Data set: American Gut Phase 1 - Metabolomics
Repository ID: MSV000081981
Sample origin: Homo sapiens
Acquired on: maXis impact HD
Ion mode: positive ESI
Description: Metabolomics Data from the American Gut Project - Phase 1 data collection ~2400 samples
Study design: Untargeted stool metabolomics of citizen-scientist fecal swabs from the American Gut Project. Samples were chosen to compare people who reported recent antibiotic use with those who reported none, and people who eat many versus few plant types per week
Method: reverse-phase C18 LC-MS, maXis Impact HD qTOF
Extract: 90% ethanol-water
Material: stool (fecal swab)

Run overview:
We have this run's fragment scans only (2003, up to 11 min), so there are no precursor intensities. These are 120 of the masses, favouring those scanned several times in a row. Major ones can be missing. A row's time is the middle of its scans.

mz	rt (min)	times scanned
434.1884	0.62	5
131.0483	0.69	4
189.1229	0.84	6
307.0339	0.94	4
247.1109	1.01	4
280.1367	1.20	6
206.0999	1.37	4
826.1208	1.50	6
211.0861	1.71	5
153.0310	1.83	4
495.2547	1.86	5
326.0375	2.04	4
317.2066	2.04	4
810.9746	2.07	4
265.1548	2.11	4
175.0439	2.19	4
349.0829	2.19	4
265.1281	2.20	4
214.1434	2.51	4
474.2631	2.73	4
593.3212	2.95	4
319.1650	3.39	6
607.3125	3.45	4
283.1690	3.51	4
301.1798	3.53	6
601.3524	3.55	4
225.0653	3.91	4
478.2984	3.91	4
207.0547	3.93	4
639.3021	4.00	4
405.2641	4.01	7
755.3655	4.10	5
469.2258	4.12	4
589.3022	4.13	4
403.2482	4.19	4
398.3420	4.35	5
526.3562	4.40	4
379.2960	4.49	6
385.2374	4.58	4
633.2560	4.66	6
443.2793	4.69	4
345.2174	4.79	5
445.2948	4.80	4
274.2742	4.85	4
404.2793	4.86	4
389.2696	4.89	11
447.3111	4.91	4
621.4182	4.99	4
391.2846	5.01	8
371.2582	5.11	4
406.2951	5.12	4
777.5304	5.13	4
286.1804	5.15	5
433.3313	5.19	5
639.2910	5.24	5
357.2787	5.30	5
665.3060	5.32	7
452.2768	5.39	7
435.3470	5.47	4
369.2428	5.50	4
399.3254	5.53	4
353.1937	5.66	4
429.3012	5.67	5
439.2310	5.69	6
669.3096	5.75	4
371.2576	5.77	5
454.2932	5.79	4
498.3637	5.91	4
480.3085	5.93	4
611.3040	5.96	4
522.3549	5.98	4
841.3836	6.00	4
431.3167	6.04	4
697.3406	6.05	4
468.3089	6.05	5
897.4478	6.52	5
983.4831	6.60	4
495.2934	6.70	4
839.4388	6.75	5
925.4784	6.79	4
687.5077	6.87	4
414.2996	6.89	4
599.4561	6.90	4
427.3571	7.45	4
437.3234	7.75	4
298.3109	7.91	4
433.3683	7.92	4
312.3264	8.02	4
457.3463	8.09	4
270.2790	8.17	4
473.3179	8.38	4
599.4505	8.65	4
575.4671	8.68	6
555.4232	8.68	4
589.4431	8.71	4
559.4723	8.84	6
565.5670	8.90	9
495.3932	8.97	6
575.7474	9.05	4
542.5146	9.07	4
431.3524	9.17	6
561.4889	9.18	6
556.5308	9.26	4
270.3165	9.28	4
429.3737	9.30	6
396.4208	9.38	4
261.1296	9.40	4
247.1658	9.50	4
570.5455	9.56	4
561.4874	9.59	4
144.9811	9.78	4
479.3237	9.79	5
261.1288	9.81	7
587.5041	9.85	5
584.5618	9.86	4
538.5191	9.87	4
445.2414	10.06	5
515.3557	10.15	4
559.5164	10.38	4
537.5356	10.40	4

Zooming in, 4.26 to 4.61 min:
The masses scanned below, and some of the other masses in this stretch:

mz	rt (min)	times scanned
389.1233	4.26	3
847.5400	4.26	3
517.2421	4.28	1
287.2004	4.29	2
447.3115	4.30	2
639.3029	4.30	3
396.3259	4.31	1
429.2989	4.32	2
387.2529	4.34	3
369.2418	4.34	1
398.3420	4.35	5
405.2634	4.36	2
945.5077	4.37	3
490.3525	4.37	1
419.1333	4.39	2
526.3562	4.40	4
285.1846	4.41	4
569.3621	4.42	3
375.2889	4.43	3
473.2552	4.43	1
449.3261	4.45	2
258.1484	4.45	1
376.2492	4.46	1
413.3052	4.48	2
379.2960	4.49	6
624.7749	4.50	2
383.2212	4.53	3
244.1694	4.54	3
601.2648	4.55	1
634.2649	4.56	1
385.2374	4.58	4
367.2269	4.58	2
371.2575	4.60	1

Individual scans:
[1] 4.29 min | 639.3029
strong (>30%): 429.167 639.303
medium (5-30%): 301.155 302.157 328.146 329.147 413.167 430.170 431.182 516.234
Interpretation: Ranked ion formulas (unconfirmed): C33H43N4O9+ 0.08. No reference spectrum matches.

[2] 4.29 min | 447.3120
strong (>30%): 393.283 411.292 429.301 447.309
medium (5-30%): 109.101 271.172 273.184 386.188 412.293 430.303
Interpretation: Precursor loses H2O to 429.301. Low-mass fragments fit 109.101 C8H13+. Formula: undetermined. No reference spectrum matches.

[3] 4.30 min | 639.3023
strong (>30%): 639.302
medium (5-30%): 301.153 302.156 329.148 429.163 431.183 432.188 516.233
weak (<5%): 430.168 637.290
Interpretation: Formula: undetermined. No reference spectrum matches.

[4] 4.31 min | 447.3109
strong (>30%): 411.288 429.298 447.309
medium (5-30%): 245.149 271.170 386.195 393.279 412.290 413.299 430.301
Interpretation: Precursor loses H2O to 429.298, 2 H2O to 411.288, 3 H2O to 393.279. Fragment formulas: 429.298 C27H41O4+, 411.288 C27H39O3+, 393.279 C27H37O2+, 271.170 C18H23O2+. C27H43O5+; most likely C27H42O5 as [M+H]+. No structure assigned.

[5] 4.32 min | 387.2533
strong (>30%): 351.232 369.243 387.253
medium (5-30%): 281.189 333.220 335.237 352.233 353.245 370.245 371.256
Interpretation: Precursor loses 2 H2O to 351.232, 3 H2O to 333.220. The ion is C24H35O4+. A better scan would help confirm this.

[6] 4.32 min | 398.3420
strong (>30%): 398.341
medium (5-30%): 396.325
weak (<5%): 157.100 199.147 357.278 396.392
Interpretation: The ion is C27H44NO+. A better scan would help confirm this.

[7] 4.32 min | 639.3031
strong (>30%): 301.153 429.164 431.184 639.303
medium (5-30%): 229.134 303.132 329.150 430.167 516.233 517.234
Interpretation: Formula: undetermined. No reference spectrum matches.

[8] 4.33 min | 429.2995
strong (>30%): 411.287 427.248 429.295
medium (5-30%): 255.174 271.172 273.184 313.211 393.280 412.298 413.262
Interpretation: Precursor loses H2O to 411.287. Formula: undetermined. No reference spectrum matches.

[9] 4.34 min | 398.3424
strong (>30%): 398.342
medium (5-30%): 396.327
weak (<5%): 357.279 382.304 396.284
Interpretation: The ion is C27H44NO+. A better scan would help confirm this.

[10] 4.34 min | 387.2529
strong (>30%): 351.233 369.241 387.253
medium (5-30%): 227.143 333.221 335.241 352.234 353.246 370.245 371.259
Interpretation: Precursor loses H2O to 369.241, 3 H2O to 333.221. The ion is C24H35O4+. A better scan would help confirm this.

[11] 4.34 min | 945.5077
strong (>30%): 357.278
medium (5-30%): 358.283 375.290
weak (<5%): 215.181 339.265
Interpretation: Assigned ions: 357.278 C24H37O2+, 339.265 C24H35O+. The ion is C48H81O14S2+.
Possible structures for C24H40O7S [2M+H]+ (probability):
  13% Ursodeoxycholic acid 3-sulfate, CC(CCC(=O)O)C1CCC2C3C(O)CC4CC(OS(=O)(=O)O)CCC4(C)C3CCC12C
  12% CC(CCC(=O)O)C1CCC2C3CCC4CC(OS(=O)(=O)O)CCC4(C)C3CC(O)C12C
  6% deoxycholic acid 12-sulfate, CC(CCC(=O)O)C1CCC2C3CCC4CC(O)CCC4(C)C3CC(OS(=O)(=O)O)C12C
  4% Chenodeoxycholic acid sulfate, CC(CCC(=O)O)C1CCC2C3C(OS(=O)(=O)O)CC4CC(O)CCC4(C)C3CCC12C
  65% something else

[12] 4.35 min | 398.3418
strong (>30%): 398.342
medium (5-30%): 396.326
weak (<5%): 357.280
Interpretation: The ion is C27H44NO+. A better scan would help confirm this.

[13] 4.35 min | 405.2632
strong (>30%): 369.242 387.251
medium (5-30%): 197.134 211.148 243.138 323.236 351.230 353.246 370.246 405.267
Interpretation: Assigned product ions: 387.251 C24H35O4+, 369.242 C24H33O3+. The ion is C24H37O5+.
Possible structures (probability):
  12% 7beta-hydroxy-3,12-dioxo-5beta-cholan-24-oate, CC(CCC(=O)O)C1CCC2C3C(O)CC4CC(=O)CCC4(C)C3CC(=O)C12C as [M+H]+
  3% CC(CCC(=O)O)C1CCC2C3C(O)CC4CC(O)CCC4(C)C3C(O)C(=O)C12C as [M+H-H2O]+
  85% something else

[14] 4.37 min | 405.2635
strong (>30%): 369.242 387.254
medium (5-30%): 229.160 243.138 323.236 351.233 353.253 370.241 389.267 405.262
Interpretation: Precursor loses 2 H2O to 369.242. The ion is C24H37O5+. A better scan would help confirm this.

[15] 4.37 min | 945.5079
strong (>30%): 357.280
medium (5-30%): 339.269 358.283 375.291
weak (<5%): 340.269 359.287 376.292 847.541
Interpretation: Assigned product ions: 375.291 C21H43O3S+, 357.280 C21H41O2S+. The ion is C48H81O14S2+.
Possible structures for C24H40O7S [2M+H]+ (probability):
  13% Ursodeoxycholic acid 3-sulfate, CC(CCC(=O)O)C1CCC2C3C(O)CC4CC(OS(=O)(=O)O)CCC4(C)C3CCC12C
  12% CC(CCC(=O)O)C1CCC2C3CCC4CC(OS(=O)(=O)O)CCC4(C)C3CC(O)C12C
  6% deoxycholic acid 12-sulfate, CC(CCC(=O)O)C1CCC2C3CCC4CC(O)CCC4(C)C3CC(OS(=O)(=O)O)C12C
  4% Chenodeoxycholic acid sulfate, CC(CCC(=O)O)C1CCC2C3C(OS(=O)(=O)O)CC4CC(O)CCC4(C)C3CCC12C
  65% something else

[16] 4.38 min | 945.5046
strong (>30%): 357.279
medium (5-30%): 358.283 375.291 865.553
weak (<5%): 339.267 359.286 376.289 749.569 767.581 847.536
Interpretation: The ion is C48H81O14S2+. Likely class: Steroids and steroid derivatives.
Possible structures for C24H40O7S [2M+H]+ (probability):
  13% Ursodeoxycholic acid 3-sulfate, CC(CCC(=O)O)C1CCC2C3C(O)CC4CC(OS(=O)(=O)O)CCC4(C)C3CCC12C
  12% CC(CCC(=O)O)C1CCC2C3CCC4CC(OS(=O)(=O)O)CCC4(C)C3CC(O)C12C
  6% deoxycholic acid 12-sulfate, CC(CCC(=O)O)C1CCC2C3CCC4CC(O)CCC4(C)C3CC(OS(=O)(=O)O)C12C
  4% Chenodeoxycholic acid sulfate, CC(CCC(=O)O)C1CCC2C3C(OS(=O)(=O)O)CC4CC(O)CCC4(C)C3CCC12C
  65% something else

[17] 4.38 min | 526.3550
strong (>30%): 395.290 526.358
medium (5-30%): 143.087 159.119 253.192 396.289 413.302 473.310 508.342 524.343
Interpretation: Precursor loses H2O to 508.342. Formula: undetermined. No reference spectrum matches.

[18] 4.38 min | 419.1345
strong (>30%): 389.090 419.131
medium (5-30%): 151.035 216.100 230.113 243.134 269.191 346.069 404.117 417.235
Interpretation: The ion is C21H23O9+. A better scan would help confirm this.

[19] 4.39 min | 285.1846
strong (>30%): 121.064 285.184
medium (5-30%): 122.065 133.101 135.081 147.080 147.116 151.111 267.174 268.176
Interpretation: Peaks explained: 267.174 C19H23O+, 151.111 C10H15O+, 147.116 C11H15+, 147.080 C10H11O+, 133.101 C10H13+, 121.064 C8H9O+. The ion is C19H25O2+.

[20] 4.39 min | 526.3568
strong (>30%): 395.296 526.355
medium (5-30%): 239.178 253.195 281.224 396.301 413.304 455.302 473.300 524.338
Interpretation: Ion formula probably C29H52NO5S+. A better scan would help confirm this.

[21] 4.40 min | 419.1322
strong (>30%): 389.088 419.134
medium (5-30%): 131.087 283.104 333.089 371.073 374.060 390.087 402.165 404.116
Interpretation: Ion formula probably C21H23O9+.

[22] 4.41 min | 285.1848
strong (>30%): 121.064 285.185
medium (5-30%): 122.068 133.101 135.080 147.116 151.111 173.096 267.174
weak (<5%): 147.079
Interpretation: Precursor loses H2O to 267.174. Fragment formulas: 151.111 C10H15O+, 147.116 C11H15+, 121.064 C8H9O+. [M+H]+ of C19H24O2, probably Androsta-1,4-Dien-3,17-Dione, CC12C=CC(=O)C=C1CCC1C2CCC2(C)C(=O)CCC12. Likely class: Steroids and steroid derivatives.
Possible structures for C19H24O2 [M+H]+ (probability):
  76% Androsta-1,4-Dien-3,17-Dione, CC12C=CC(=O)C=C1CCC1C2CCC2(C)C(=O)CCC12
  10% CC12CCC3C(CCC4=CC(=O)C=CC43C)C1CC(=O)C2
  14% something else

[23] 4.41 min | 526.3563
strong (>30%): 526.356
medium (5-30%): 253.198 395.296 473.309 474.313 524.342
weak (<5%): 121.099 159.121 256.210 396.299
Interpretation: Assigned product ions: 473.309 C29H45O3S+, 395.296 C24H43O2S+, 253.198 C16H29S+. Ion formula probably C29H52NO5S+.

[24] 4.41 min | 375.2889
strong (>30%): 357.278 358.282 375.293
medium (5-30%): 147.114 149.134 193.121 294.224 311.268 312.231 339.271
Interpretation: Precursor loses H2O to 357.278. Peaks explained: 357.278 C24H37O2+, 193.121 C12H17O2+. The ion is C24H39O3+.

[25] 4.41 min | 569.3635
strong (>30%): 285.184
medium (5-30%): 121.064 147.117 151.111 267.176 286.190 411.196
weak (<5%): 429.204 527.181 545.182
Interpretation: Comes out with scan 22, and the two masses fit one molecule, C19H24O2, as [M+H]+ there and [2M+H]+ here. The ion is then C38H49O4+.

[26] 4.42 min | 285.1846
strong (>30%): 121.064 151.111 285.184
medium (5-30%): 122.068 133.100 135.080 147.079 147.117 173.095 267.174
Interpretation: Precursor loses H2O to 267.174. [M+H]+ of C19H24O2; probably Androsta-1,4-Dien-3,17-Dione, CC12C=CC(=O)C=C1CCC1C2CCC2(C)C(=O)CCC12 or a near isomer. Likely class: Steroids and steroid derivatives.
Possible structures for C19H24O2 [M+H]+ (probability):
  38% Androsta-1,4-Dien-3,17-Dione, CC12C=CC(=O)C=C1CCC1C2CCC2(C)C(=O)CCC12
  10% CC12CCC3C(CCC4=CC(=O)C=CC43C)C1CC(=O)C2
  52% something else

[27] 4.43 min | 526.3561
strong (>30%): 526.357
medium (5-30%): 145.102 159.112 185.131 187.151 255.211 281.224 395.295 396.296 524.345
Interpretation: Ion formula probably C29H52NO5S+.

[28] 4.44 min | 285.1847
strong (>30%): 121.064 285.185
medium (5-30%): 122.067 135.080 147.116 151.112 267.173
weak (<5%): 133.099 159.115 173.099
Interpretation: Precursor loses H2O to 267.173. Assigned ions: 151.112 C10H15O+, 147.116 C11H15+, 121.064 C8H9O+. [M+H]+ of C19H24O2; probably Androsta-1,4-Dien-3,17-Dione, CC12C=CC(=O)C=C1CCC1C2CCC2(C)C(=O)CCC12 or a near isomer.
Possible structures for C19H24O2 [M+H]+ (probability):
  38% Androsta-1,4-Dien-3,17-Dione, CC12C=CC(=O)C=C1CCC1C2CCC2(C)C(=O)CCC12
  10% CC12CCC3C(CCC4=CC(=O)C=CC43C)C1CC(=O)C2
  52% something else

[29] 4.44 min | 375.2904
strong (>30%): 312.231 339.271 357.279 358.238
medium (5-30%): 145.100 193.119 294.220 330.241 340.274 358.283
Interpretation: Precursor loses H2O to 357.279. Peaks explained: 357.279 C24H37O2+, 145.100 C11H13+. The ion is C24H39O3+. Much of the strong signal is not assigned to this ion.

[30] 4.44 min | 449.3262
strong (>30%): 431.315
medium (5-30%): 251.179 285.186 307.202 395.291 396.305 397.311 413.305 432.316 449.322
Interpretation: Precursor loses H2O to 431.315, 2 H2O to 413.305. Assigned product ions: 431.315 C27H43O4+, 413.305 C27H41O3+, 395.291 C27H39O2+. Ion formula probably C27H45O5+.
Possible structures for C27H44O5 [M+H]+ (probability):
  8% CC1CCC2(OC1)OC1CC3C4CCC5CC(O)CCC5(C)C4C(O)C(O)C3(C)C1C2C
  8% 22-Deoxyecdysone, CC(CCCC(C)(C)O)C1CCC2(O)C3=CC(=O)C4CC(O)C(O)CC4(C)C3CCC12C
  4% Convallagenin A, CC1CCC2(OC1)OC1CC3C4CCC5(O)CC(O)CC(O)C5(C)C4CCC3(C)C1C2C
  80% something else

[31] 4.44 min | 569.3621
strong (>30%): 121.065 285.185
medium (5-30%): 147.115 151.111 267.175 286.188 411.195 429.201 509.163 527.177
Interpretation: Comes out with scan 22, and the two masses fit one molecule, C19H24O2, as [M+H]+ there and [2M+H]+ here. So this ion is probably C38H49O4+.

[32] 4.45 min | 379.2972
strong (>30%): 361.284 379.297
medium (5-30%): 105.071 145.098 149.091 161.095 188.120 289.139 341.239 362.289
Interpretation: Low-mass fragments fit 149.091 C5H13N2O3+. Formula: undetermined. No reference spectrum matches.

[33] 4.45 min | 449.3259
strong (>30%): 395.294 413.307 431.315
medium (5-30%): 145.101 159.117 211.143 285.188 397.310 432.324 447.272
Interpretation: Precursor loses H2O to 431.315, 3 H2O to 395.294. Fragment formulas: 431.315 C27H43O4+, 395.294 C27H39O2+, 145.101 C11H13+. The ion is C27H45O5+.

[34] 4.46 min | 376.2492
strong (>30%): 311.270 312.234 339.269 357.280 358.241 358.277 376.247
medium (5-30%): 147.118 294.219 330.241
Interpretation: Peaks explained: 330.241 C21H32NO2+, 294.219 C21H28N+. Ion formula probably C22H34NO4+. Much of the strong signal is not assigned to this ion.

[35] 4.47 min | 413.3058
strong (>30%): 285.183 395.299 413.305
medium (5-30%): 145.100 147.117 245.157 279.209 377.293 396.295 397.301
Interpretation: Assigned ions: 285.183 C19H25O2+, 279.209 C21H27+, 147.117 C11H15+. Ion formula probably C27H41O3+.

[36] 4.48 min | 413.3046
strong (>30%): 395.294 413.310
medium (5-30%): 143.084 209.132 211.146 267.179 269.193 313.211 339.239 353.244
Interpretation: Precursor loses H2O to 395.294. Formula: undetermined. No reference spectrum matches.

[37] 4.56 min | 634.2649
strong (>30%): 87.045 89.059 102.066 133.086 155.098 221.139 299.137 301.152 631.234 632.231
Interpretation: Low-mass fragments fit 133.086 C6H13O3+, 89.059 C4H9O2+. Formula: undetermined. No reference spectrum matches.

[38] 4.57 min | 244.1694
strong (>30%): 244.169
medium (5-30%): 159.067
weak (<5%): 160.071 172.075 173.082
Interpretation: HHQ, CCCCCCCc1cc(=O)c2ccccc2[nH]1; C16H21NO, [M+H]+. No standard was run.
Possible structures for C16H21NO [M+H]+ (probability):
  100% HHQ, CCCCCCCc1cc(=O)c2ccccc2[nH]1
  0% something else

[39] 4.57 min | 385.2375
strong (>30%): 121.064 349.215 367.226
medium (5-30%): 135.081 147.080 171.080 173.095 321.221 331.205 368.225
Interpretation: Peaks explained: 367.226 C24H31O3+, 349.215 C24H29O2+, 321.221 C23H29O+, 147.080 C10H11O+, 135.081 C9H11O+, 121.064 C8H9O+. C24H33O4+; most likely C24H32O4 as [M+H]+. No structure assigned.
Possible structures for C24H32O4 [M+H]+ (probability):
  29% CC(CCC(=O)O)C1CCC2C3CCC4=CC(=O)C=CC4(C)C3CC(=O)C12C
  7% CC12C=CC(=O)C=C1CCC1C2CCC2(C)C1C1CCC1C2(O)CCC(=O)O
  64% something else

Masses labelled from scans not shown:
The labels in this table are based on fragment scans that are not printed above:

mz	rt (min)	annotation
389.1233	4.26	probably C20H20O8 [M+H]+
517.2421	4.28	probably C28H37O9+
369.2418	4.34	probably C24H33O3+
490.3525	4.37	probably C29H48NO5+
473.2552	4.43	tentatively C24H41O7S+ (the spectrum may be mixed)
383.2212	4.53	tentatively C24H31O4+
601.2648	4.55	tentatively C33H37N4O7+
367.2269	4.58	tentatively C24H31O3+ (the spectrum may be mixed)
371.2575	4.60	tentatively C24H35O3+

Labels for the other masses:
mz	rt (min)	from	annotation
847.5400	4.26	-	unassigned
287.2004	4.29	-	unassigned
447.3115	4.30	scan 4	probably C27H42O5 [M+H]+
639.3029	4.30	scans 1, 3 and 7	unassigned
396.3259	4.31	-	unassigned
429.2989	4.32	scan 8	unassigned
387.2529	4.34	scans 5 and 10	probably C24H35O4+
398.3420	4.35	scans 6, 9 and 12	probably C27H44NO+
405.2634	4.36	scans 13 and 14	C24H37O5+
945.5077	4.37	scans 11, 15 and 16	C48H81O14S2+
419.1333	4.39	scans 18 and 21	probably C21H23O9+
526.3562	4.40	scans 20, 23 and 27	tentatively C29H52NO5S+
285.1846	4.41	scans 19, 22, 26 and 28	likely Androsta-1,4-Dien-3,17-Dione, C19H24O2 [M+H]+
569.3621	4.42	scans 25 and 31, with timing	probably [2M+H]+ of the molecule that gives 285.1846 (likely Androsta-1,4-Dien-3,17-Dione)
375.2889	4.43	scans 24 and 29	probably C24H39O3+
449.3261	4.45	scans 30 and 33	tentatively C27H45O5+
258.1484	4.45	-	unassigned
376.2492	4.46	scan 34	tentatively C22H34NO4+ (the spectrum may be mixed)
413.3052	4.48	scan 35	tentatively C27H41O3+
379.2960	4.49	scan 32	unassigned
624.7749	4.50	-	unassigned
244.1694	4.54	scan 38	HHQ, C16H21NO [M+H]+
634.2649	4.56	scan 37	unassigned
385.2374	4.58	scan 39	probably C24H32O4 [M+H]+

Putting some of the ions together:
- At 4.41 min, 2 masses probably come from one molecule, likely Androsta-1,4-Dien-3,17-Dione (C19H24O2): 285.1846 [M+H]+ and 569.3621 [2M+H]+.